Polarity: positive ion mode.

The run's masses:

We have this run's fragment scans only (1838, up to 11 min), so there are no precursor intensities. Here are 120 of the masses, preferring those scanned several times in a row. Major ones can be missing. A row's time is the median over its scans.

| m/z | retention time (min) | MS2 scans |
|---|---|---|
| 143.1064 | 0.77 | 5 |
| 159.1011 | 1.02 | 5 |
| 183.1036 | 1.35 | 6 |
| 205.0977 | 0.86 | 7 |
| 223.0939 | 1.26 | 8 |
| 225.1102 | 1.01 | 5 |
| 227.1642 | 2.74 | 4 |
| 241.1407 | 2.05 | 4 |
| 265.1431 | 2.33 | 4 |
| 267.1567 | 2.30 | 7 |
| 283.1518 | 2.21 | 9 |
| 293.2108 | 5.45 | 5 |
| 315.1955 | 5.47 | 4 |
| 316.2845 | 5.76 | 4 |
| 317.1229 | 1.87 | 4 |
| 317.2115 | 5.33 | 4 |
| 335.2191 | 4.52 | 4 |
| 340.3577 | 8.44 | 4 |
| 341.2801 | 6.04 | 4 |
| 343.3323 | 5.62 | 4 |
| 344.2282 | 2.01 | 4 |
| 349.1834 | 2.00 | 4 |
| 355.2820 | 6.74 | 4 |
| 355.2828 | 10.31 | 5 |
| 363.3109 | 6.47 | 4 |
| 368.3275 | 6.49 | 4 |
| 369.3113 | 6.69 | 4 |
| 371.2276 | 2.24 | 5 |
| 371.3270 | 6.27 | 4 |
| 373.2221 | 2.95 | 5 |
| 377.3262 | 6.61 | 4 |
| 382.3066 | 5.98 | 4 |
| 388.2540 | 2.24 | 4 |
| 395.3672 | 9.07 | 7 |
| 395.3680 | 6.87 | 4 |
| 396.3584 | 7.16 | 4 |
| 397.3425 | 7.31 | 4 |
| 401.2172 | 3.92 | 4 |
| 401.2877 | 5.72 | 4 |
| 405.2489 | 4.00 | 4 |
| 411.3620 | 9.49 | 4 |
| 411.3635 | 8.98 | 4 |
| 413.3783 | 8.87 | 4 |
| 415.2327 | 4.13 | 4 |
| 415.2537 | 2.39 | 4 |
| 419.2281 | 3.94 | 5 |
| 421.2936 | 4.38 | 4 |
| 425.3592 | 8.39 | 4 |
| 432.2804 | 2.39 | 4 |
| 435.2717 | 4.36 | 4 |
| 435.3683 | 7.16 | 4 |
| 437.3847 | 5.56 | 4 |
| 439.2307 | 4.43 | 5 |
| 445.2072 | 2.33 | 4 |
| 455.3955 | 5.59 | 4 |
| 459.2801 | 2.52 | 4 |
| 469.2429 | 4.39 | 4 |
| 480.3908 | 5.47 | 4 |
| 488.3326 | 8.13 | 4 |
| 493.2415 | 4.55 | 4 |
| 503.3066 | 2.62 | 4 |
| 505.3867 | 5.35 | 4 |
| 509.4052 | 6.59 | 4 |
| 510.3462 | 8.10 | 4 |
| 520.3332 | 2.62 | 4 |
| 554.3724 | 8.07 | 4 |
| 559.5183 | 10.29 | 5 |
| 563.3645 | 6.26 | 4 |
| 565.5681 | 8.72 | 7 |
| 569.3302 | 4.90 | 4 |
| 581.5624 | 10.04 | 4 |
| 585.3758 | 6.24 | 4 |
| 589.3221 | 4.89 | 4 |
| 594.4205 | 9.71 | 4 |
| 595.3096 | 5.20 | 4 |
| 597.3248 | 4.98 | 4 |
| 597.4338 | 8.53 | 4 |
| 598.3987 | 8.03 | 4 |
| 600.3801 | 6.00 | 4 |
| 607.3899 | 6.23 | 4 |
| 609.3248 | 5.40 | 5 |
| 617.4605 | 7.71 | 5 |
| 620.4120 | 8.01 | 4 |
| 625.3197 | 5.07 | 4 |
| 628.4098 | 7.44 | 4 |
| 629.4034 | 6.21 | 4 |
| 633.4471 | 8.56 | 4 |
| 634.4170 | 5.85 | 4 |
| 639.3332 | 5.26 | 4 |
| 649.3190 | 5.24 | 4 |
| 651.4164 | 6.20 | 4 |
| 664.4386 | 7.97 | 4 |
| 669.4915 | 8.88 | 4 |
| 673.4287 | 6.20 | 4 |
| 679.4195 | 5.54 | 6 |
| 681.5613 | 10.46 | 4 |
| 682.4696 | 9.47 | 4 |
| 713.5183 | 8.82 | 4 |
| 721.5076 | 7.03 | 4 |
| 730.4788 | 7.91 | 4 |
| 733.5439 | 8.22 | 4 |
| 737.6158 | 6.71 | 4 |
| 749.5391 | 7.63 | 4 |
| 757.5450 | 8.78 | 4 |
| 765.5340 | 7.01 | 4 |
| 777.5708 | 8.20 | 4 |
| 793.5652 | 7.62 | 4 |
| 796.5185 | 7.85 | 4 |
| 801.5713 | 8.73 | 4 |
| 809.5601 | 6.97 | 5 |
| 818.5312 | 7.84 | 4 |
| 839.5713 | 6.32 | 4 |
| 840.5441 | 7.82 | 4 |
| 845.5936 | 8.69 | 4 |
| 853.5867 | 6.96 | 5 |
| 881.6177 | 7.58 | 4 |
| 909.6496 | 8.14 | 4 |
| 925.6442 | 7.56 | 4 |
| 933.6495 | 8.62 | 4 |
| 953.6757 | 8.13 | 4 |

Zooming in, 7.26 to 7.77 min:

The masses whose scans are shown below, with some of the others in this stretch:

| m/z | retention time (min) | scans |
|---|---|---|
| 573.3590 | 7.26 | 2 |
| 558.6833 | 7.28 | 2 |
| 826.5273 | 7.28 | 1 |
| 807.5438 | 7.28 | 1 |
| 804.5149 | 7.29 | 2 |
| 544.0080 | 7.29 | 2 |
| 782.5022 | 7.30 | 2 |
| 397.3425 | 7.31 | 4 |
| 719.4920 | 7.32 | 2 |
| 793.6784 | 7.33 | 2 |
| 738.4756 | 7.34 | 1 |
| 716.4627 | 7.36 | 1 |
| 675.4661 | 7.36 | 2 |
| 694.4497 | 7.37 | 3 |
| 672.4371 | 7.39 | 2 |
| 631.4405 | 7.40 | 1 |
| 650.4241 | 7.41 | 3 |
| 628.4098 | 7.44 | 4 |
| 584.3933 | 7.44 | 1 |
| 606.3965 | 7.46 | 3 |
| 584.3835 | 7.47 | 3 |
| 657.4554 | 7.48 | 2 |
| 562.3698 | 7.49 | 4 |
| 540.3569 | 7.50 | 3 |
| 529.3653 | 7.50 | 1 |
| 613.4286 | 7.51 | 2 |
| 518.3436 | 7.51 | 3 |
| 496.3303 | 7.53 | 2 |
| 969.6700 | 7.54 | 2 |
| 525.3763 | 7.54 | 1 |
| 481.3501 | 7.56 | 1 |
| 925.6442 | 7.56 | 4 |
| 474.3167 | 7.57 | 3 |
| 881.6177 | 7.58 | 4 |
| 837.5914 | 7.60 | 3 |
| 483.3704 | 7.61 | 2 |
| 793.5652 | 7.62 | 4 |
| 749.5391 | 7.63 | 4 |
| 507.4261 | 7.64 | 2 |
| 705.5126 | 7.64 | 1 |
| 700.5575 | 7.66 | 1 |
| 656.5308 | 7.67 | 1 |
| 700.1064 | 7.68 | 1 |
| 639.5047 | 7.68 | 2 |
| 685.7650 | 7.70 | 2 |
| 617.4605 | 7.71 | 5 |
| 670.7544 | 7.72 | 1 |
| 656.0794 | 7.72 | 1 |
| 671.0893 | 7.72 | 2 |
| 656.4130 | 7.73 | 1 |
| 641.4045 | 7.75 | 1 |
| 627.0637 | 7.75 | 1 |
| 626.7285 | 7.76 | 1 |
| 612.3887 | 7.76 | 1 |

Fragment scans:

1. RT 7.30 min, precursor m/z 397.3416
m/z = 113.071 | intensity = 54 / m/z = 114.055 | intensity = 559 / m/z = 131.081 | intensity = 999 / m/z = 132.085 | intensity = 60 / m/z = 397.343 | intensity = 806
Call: C23H45N2O3+; most likely C23H44N2O3 as [M+H]+. No structure assigned. Estimated probability 0.79.
Chance of each structure for C23H44N2O3 [M+H]+:
- CCCCCCCCCCCCCCCCCC(=O)NCCN1CCOC1=O (in silico) 0.16
- other 0.84
Fragment ions:
- 113.071 = C5H9N2O+
- 114.055 = C5H8NO2+
- 131.081 = C5H11N2O2+
- 397.343 = precursor

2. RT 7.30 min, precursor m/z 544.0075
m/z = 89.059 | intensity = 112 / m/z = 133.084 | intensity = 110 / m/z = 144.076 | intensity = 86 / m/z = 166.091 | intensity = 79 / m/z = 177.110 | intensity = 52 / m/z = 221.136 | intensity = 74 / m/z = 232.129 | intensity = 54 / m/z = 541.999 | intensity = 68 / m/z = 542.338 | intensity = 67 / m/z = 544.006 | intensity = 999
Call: Fragments with one fitting formula: 144.076 C5H10N3O2+, 89.059 C4H9O2+. Often a marker: 89.059 (polyethylene glycol unit); isomers are possible. No confident formula. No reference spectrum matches.

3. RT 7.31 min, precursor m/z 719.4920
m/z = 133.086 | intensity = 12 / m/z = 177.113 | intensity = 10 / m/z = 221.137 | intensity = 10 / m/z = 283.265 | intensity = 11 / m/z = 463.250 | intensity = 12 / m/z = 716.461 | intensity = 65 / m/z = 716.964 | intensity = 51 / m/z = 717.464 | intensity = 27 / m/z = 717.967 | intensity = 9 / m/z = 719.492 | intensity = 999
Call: Ion formula probably C36H72NaO12+.

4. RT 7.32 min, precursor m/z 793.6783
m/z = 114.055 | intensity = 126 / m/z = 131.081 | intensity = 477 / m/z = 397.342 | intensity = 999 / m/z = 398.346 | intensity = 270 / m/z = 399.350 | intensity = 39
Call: Elutes with scan 1, and together they fit one molecule, C23H44N2O3, as [M+H]+ there and [2M+H]+ here. The ion is then C46H89N4O6+.
Fragment ions:
- 114.055 = C5H8NO2+
- 131.081 = C5H11N2O2+
- 397.342 = C23H45N2O3+

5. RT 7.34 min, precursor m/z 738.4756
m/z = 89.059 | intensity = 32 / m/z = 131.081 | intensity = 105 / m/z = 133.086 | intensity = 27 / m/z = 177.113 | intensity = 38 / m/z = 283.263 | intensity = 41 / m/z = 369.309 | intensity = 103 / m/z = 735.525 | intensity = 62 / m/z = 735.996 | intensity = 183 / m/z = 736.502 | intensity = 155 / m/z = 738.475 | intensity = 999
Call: Fragments with one fitting formula: 133.086 C6H13O3+, 131.081 C5H11N2O2+, 89.059 C4H9O2+. Often a marker: 89.059 (polyethylene glycol unit); isomers are possible. No confident formula. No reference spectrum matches.

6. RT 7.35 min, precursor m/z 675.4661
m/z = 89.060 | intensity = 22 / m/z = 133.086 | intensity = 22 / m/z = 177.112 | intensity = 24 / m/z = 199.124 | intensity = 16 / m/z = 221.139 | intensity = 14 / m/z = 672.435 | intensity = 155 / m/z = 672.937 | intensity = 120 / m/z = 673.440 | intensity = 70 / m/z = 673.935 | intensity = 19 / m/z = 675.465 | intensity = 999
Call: Ion formula probably C34H68NaO11+.

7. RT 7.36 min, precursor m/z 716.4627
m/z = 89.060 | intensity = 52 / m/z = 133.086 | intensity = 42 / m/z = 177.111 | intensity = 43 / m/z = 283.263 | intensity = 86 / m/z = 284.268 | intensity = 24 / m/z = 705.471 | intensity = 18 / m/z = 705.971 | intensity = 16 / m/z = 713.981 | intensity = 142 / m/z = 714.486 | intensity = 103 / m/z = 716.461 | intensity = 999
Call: Ion formula probably C34H70NO12S+. This scan alone may not settle the call.

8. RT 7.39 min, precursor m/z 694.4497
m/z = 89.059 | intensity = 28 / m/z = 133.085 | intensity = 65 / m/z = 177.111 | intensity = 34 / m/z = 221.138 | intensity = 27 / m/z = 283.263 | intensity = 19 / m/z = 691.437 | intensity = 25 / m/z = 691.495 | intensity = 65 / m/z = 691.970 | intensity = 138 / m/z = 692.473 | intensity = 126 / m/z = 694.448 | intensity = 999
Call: Fragments with one fitting formula: 89.059 C4H9O2+. Often a marker: 89.059 (polyethylene glycol unit); isomers are possible. No confident formula. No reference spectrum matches.

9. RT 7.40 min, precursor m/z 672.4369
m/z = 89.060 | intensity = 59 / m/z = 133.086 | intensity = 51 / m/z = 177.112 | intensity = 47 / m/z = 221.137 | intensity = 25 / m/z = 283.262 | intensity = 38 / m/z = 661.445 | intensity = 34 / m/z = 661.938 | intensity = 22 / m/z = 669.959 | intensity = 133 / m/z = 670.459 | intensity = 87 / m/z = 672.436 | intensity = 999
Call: Fragments with one fitting formula: 133.086 C6H13O3+, 89.060 C4H9O2+. Often a marker: 133.086 (polyethylene glycol unit), 89.060 (polyethylene glycol unit); isomers are possible. No confident formula. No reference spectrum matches.

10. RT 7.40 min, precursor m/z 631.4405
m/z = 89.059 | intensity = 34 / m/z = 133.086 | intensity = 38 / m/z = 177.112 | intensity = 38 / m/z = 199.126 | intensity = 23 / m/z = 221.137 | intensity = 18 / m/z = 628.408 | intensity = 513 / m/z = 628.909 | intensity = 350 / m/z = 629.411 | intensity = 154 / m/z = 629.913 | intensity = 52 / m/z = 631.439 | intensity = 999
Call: Ion formula probably C32H64NaO10+. Much of the strong signal is not assigned to this ion.

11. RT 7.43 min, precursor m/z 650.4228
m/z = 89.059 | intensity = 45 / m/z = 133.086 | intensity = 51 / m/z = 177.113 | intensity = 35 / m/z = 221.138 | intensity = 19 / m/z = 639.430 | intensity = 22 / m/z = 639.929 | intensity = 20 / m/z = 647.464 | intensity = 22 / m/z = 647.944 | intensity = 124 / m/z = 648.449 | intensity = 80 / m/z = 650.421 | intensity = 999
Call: Fragments with one fitting formula: 133.086 C6H13O3+, 89.059 C4H9O2+. Often a marker: 133.086 (polyethylene glycol unit), 89.059 (polyethylene glycol unit); isomers are possible. No confident formula. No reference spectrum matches.

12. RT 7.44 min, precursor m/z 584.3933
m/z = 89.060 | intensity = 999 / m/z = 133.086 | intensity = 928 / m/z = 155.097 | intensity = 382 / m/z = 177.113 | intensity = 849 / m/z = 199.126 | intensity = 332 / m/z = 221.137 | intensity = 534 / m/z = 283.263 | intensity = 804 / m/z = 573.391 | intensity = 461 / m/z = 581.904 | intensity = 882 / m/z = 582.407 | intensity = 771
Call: Fragments with one fitting formula: 133.086 C6H13O3+, 89.060 C4H9O2+. Often a marker: 133.086 (polyethylene glycol unit), 89.060 (polyethylene glycol unit); isomers are possible. No confident formula. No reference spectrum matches.

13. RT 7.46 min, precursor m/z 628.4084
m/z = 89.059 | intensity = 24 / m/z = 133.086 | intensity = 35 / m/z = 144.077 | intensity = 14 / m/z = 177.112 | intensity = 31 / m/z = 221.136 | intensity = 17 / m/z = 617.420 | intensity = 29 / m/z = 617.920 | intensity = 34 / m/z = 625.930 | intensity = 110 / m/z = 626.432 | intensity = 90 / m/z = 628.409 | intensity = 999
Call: Ion formula probably C30H62NO10S+. This scan alone may not settle the call.

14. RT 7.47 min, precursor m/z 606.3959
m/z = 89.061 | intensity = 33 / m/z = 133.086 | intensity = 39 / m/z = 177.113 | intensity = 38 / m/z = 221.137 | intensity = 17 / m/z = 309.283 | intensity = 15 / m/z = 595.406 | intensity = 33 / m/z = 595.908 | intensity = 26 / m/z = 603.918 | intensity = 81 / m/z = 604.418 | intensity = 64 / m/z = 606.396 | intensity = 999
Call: Fragments with one fitting formula: 133.086 C6H13O3+. Often a marker: 133.086 (polyethylene glycol unit); isomers are possible. No confident formula. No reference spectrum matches.

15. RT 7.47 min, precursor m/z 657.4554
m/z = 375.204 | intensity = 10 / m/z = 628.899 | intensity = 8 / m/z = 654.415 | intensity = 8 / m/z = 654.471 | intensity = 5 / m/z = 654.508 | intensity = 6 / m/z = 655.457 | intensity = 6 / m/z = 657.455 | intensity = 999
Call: Ion formula probably C34H66NaO10+. This scan alone may not settle the call.

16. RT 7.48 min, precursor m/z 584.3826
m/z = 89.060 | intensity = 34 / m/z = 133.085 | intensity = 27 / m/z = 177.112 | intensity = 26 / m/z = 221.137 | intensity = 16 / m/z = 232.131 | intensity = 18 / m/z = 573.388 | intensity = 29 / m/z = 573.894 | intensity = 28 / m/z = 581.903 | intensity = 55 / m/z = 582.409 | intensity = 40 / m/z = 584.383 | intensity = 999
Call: Fragments with one fitting formula: 89.060 C4H9O2+. Often a marker: 89.060 (polyethylene glycol unit); isomers are possible. No confident formula. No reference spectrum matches.

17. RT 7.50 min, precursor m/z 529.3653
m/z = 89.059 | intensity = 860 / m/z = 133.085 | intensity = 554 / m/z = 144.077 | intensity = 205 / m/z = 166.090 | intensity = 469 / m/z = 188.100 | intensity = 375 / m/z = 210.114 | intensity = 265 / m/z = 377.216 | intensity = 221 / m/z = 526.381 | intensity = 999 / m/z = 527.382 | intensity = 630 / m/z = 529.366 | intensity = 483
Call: Fragments with one fitting formula: 144.077 C5H10N3O2+, 89.059 C4H9O2+. Often a marker: 89.059 (polyethylene glycol unit); isomers are possible. No confident formula. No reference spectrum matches.

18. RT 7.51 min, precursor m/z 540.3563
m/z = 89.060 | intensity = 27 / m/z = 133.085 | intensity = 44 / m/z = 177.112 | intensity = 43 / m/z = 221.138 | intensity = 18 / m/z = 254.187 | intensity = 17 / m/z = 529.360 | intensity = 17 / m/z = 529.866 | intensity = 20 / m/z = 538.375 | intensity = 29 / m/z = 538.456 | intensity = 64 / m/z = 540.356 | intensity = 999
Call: Fragments with one fitting formula: 89.060 C4H9O2+. Often a marker: 89.060 (polyethylene glycol unit); isomers are possible. No confident formula. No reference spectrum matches.

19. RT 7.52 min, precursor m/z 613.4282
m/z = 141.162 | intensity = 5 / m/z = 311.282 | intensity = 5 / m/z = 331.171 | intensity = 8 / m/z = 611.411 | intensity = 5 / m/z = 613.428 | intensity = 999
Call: Ion formula probably C32H62NaO9+. This scan alone may not settle the call.

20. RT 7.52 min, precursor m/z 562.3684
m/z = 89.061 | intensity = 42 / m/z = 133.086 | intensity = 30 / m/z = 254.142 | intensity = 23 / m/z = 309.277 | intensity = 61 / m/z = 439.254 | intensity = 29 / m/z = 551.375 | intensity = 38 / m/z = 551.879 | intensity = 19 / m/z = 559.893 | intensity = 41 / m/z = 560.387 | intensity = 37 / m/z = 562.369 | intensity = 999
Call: Fragments with one fitting formula: 133.086 C6H13O3+. Often a marker: 133.086 (polyethylene glycol unit); isomers are possible. No confident formula. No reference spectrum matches.

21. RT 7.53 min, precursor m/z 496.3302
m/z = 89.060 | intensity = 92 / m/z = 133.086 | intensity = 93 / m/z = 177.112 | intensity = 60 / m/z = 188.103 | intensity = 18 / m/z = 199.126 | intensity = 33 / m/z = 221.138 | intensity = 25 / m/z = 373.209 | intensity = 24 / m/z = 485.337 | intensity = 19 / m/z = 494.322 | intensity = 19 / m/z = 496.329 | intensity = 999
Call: Fragments with one fitting formula: 133.086 C6H13O3+, 89.060 C4H9O2+. Often a marker: 133.086 (polyethylene glycol unit), 89.060 (polyethylene glycol unit); isomers are possible. No confident formula. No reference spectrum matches.

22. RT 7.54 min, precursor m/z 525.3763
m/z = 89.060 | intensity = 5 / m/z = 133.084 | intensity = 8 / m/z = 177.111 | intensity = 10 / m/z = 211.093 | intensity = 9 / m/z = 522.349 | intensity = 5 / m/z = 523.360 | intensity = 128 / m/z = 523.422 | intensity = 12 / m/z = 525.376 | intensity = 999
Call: The ion is C28H54NaO7+. This scan alone may not settle the call.

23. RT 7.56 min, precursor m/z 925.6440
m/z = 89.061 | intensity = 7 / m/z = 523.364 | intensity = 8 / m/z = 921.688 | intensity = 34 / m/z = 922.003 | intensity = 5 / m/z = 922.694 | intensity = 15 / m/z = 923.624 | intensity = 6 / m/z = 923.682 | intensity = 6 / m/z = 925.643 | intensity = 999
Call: Ion formula probably C46H94NaO16+. This ion alone may not settle the call.

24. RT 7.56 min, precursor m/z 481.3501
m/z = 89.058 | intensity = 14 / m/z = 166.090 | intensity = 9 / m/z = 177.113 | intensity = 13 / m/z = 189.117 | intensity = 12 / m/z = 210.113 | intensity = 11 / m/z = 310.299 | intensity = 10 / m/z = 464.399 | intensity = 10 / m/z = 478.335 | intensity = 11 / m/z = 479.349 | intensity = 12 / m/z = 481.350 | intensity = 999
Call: The ion is C26H50NaO6+. This ion alone may not settle the call.

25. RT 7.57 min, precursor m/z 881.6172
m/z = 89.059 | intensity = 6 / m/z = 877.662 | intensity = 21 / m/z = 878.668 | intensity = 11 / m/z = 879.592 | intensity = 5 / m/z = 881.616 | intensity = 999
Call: Ion formula probably C44H90NaO15+. This ion alone may not settle the call.

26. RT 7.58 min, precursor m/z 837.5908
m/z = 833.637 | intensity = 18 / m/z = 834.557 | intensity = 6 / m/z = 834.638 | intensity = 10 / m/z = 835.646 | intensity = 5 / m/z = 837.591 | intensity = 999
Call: Ion formula probably C42H86NaO14+. This ion alone may not settle the call.

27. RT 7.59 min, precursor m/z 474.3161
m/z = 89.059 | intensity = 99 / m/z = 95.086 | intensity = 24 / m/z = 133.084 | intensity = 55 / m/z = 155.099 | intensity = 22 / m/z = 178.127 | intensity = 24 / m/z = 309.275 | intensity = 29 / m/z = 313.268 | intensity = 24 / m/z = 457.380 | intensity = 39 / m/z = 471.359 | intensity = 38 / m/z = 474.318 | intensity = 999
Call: Fragments with one fitting formula: 95.086 C7H11+, 89.059 C4H9O2+. Often a marker: 89.059 (polyethylene glycol unit); isomers are possible. No confident formula. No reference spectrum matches.

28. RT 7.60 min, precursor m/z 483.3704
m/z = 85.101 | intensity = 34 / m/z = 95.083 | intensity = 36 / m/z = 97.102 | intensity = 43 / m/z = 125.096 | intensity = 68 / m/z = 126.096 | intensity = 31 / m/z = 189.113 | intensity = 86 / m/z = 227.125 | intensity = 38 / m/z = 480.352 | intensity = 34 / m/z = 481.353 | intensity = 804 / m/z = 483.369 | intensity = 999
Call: Ion formula probably C28H51O6+. This scan alone may not settle the call.

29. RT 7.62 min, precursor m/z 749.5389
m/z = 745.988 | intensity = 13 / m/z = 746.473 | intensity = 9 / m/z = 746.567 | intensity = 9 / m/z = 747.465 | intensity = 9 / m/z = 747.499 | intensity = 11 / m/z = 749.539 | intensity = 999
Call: Ion formula probably C38H78NaO12+. This ion alone may not settle the call.

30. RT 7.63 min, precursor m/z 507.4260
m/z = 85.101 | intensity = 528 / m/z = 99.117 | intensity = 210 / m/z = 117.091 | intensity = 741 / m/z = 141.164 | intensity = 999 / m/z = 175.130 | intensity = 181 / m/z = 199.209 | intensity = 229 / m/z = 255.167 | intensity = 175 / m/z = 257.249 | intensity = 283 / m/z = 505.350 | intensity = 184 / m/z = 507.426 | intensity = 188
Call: C28H59O7+; most likely C28H58O7 as [M+H]+. No structure assigned. Estimated probability 0.71. Class: Organooxygen compounds. This scan alone may not settle the call.
Fragment ions:
- 85.101 = C6H13+
- 99.117 = C7H15+
- 117.091 = C6H13O2+
- 141.164 = C10H21+
- 507.426 = precursor

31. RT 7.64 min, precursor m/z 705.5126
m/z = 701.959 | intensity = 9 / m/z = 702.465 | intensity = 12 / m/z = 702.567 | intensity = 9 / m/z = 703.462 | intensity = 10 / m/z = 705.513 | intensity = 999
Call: Ion formula probably C36H74NaO11+. This ion alone may not settle the call.

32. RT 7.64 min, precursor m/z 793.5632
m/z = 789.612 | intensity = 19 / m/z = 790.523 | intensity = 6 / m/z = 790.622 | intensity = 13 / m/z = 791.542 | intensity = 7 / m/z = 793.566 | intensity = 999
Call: Ion formula probably C40H82NaO13+. This ion alone may not settle the call.

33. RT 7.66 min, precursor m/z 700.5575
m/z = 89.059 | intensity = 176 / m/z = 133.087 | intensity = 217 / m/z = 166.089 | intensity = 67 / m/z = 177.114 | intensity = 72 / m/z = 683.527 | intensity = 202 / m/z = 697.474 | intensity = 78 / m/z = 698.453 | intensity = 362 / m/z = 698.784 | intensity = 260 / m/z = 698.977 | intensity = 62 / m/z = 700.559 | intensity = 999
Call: Ion formula probably C36H78NO11+.

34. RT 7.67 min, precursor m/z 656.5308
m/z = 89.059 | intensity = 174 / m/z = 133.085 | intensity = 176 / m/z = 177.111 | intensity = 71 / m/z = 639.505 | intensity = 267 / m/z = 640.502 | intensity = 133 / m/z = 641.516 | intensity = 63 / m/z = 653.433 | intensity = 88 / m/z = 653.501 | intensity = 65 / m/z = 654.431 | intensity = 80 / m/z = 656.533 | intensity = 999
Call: C34H74NO10+; most likely C34H70O10 as [M+NH4]+. No structure assigned. Estimated probability 0.75.
Chance of each structure for C34H70O10 [M+NH4]+:
- CCCCCCCCCCCCCCCCOCCOCCOCCOCCOCCOCCOCCOCCOCCO 0.14
- other 0.86
Fragment ions:
- 639.505 = C34H71O10+
- 656.533 = precursor

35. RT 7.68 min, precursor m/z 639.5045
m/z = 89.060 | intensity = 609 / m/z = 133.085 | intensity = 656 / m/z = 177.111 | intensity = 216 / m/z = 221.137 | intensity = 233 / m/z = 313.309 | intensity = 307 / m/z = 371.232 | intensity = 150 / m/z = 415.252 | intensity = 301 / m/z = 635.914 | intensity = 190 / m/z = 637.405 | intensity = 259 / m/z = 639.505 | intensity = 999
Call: Elutes with scan 34, and the two masses fit one molecule, C34H70O10, as [M+NH4]+ there and [M+H]+ here. That would make the ion C34H71O10+.

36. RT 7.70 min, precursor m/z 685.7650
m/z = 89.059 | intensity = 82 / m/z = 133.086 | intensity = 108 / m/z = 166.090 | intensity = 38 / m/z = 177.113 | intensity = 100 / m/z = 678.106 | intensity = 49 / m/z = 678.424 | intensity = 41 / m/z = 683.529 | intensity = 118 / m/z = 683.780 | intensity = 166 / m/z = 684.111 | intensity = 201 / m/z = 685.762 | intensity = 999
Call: Fragments with one fitting formula: 133.086 C6H13O3+. Often a marker: 133.086 (polyethylene glycol unit); isomers are possible. No confident formula. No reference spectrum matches.

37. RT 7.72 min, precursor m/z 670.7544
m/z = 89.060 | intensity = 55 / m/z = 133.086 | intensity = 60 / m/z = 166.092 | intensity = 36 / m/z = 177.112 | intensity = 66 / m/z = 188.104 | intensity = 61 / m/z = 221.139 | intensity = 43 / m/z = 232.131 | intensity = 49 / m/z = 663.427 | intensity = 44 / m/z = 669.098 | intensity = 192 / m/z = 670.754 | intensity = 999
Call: Fragments with one fitting formula: 133.086 C6H13O3+, 89.060 C4H9O2+. Often a marker: 133.086 (polyethylene glycol unit), 89.060 (polyethylene glycol unit); isomers are possible. No confident formula. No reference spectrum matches.

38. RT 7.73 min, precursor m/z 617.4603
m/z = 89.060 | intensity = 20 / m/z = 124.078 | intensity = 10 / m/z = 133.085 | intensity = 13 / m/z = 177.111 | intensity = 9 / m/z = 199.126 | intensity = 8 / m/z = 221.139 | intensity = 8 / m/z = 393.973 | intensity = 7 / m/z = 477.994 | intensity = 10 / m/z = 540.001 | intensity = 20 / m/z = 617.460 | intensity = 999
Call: Ion formula probably C32H66NaO9+. This ion alone may not settle the call.

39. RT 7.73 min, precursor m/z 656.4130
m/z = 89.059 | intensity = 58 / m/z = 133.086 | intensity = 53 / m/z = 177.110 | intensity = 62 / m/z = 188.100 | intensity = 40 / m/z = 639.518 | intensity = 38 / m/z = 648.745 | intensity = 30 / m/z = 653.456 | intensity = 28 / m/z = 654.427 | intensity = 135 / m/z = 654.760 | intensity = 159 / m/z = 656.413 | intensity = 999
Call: Fragments with one fitting formula: 133.086 C6H13O3+, 89.059 C4H9O2+. Often a marker: 133.086 (polyethylene glycol unit), 89.059 (polyethylene glycol unit); isomers are possible. No confident formula. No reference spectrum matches.

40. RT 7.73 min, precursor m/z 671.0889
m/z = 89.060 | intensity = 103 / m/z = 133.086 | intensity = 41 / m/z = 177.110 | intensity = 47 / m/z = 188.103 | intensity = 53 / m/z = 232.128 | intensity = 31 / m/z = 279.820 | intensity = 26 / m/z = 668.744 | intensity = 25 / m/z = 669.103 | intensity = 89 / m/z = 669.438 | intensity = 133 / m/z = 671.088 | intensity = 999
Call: Fragments with one fitting formula: 133.086 C6H13O3+, 89.060 C4H9O2+. Often a marker: 133.086 (polyethylene glycol unit), 89.060 (polyethylene glycol unit); isomers are possible. No confident formula. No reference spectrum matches.

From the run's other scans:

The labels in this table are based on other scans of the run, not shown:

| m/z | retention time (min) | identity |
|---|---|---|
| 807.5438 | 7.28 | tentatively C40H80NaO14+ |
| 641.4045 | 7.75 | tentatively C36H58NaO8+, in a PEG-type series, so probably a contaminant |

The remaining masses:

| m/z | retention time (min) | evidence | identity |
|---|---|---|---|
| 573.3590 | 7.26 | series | probably a PEG-type polymer or detergent, one of a series 44.026 Da apart in neutral mass |
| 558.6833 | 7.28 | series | probably a PEG-type polymer or detergent, one of a series 44.026 Da apart in neutral mass |
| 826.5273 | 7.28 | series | probably a PEG-type polymer or detergent, one of a series 44.026 Da apart in neutral mass |
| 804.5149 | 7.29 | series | probably a PEG-type polymer or detergent, one of a series 44.026 Da apart in neutral mass |
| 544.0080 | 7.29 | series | probably a PEG-type polymer or detergent, one of a series 44.026 Da apart in neutral mass |
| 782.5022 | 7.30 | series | probably a PEG-type polymer or detergent, one of a series 44.026 Da apart in neutral mass |
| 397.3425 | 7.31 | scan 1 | probably C23H44N2O3 [M+H]+ |
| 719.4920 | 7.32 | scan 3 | tentatively C36H72NaO12+ |
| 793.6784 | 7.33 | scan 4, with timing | probably [2M+H]+ of the molecule that gives 397.3425 (C23H44N2O3) |
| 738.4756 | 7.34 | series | probably a PEG-type polymer or detergent, one of a series 44.026 Da apart in neutral mass |
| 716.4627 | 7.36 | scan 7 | tentatively C34H70NO12S+, in a PEG-type series, so probably a contaminant |
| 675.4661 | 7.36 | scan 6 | tentatively C34H68NaO11+ |
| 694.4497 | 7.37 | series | probably a PEG-type polymer or detergent, one of a series 44.026 Da apart in neutral mass |
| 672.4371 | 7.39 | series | probably a PEG-type polymer or detergent, one of a series 44.026 Da apart in neutral mass |
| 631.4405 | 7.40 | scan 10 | tentatively C32H64NaO10+ (the spectrum may be mixed) |
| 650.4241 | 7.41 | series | probably a PEG-type polymer or detergent, one of a series 44.026 Da apart in neutral mass |
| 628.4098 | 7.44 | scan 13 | tentatively C30H62NO10S+, in a PEG-type series, so probably a contaminant |
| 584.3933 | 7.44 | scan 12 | no label |
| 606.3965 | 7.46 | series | probably a PEG-type polymer or detergent, one of a series 44.026 Da apart in neutral mass |
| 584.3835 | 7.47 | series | probably a PEG-type polymer or detergent, one of a series 44.026 Da apart in neutral mass |
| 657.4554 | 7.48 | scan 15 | tentatively C34H66NaO10+ |
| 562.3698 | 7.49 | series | probably a PEG-type polymer or detergent, one of a series 44.026 Da apart in neutral mass |
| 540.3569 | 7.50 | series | probably a PEG-type polymer or detergent, one of a series 44.026 Da apart in neutral mass |
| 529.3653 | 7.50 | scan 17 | no label |
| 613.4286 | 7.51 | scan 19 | tentatively C32H62NaO9+ |
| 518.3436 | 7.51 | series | probably a PEG-type polymer or detergent, one of a series 44.026 Da apart in neutral mass |
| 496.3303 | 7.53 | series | probably a PEG-type polymer or detergent, one of a series 44.026 Da apart in neutral mass |
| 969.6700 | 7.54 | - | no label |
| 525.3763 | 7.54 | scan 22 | probably C28H54NaO7+ |
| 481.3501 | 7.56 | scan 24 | probably C26H50NaO6+ |
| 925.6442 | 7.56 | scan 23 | tentatively C46H94NaO16+ |
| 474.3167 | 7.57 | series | probably a PEG-type polymer or detergent, one of a series 44.026 Da apart in neutral mass |
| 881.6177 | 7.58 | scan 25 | tentatively C44H90NaO15+ |
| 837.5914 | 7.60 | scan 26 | tentatively C42H86NaO14+ |
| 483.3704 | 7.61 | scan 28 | tentatively C28H51O6+ |
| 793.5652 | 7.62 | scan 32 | tentatively C40H82NaO13+ |
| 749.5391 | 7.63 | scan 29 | tentatively C38H78NaO12+ |
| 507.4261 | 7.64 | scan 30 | probably C28H58O7 [M+H]+ |
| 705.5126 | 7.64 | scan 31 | tentatively C36H74NaO11+ |
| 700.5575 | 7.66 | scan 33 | tentatively C36H78NO11+ |
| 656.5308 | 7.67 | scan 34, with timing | probably [M+NH4]+ of the molecule that gives 639.5047 (C34H70O10) |
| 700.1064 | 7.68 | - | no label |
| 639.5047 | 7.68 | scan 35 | probably C34H70O10 [M+H]+ |
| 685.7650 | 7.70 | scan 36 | no label |
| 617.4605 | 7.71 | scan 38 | tentatively C32H66NaO9+ |
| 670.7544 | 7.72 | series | probably a PEG-type polymer or detergent, one of a series 44.026 Da apart in neutral mass |
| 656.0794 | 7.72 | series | probably a PEG-type polymer or detergent, one of a series 44.026 Da apart in neutral mass |
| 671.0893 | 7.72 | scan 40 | no label |
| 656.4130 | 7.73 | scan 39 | no label |
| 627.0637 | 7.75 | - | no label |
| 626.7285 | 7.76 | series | probably a PEG-type polymer or detergent, one of a series 44.026 Da apart in neutral mass |
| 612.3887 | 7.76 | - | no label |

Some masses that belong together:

- At 7.31 min, 2 masses probably come from one molecule, C23H44N2O3: 397.3425 [M+H]+ and 793.6784 [2M+H]+.
- At 7.68 min, 2 masses probably come from one molecule, C34H70O10: 639.5047 [M+H]+ and 656.5308 [M+NH4]+.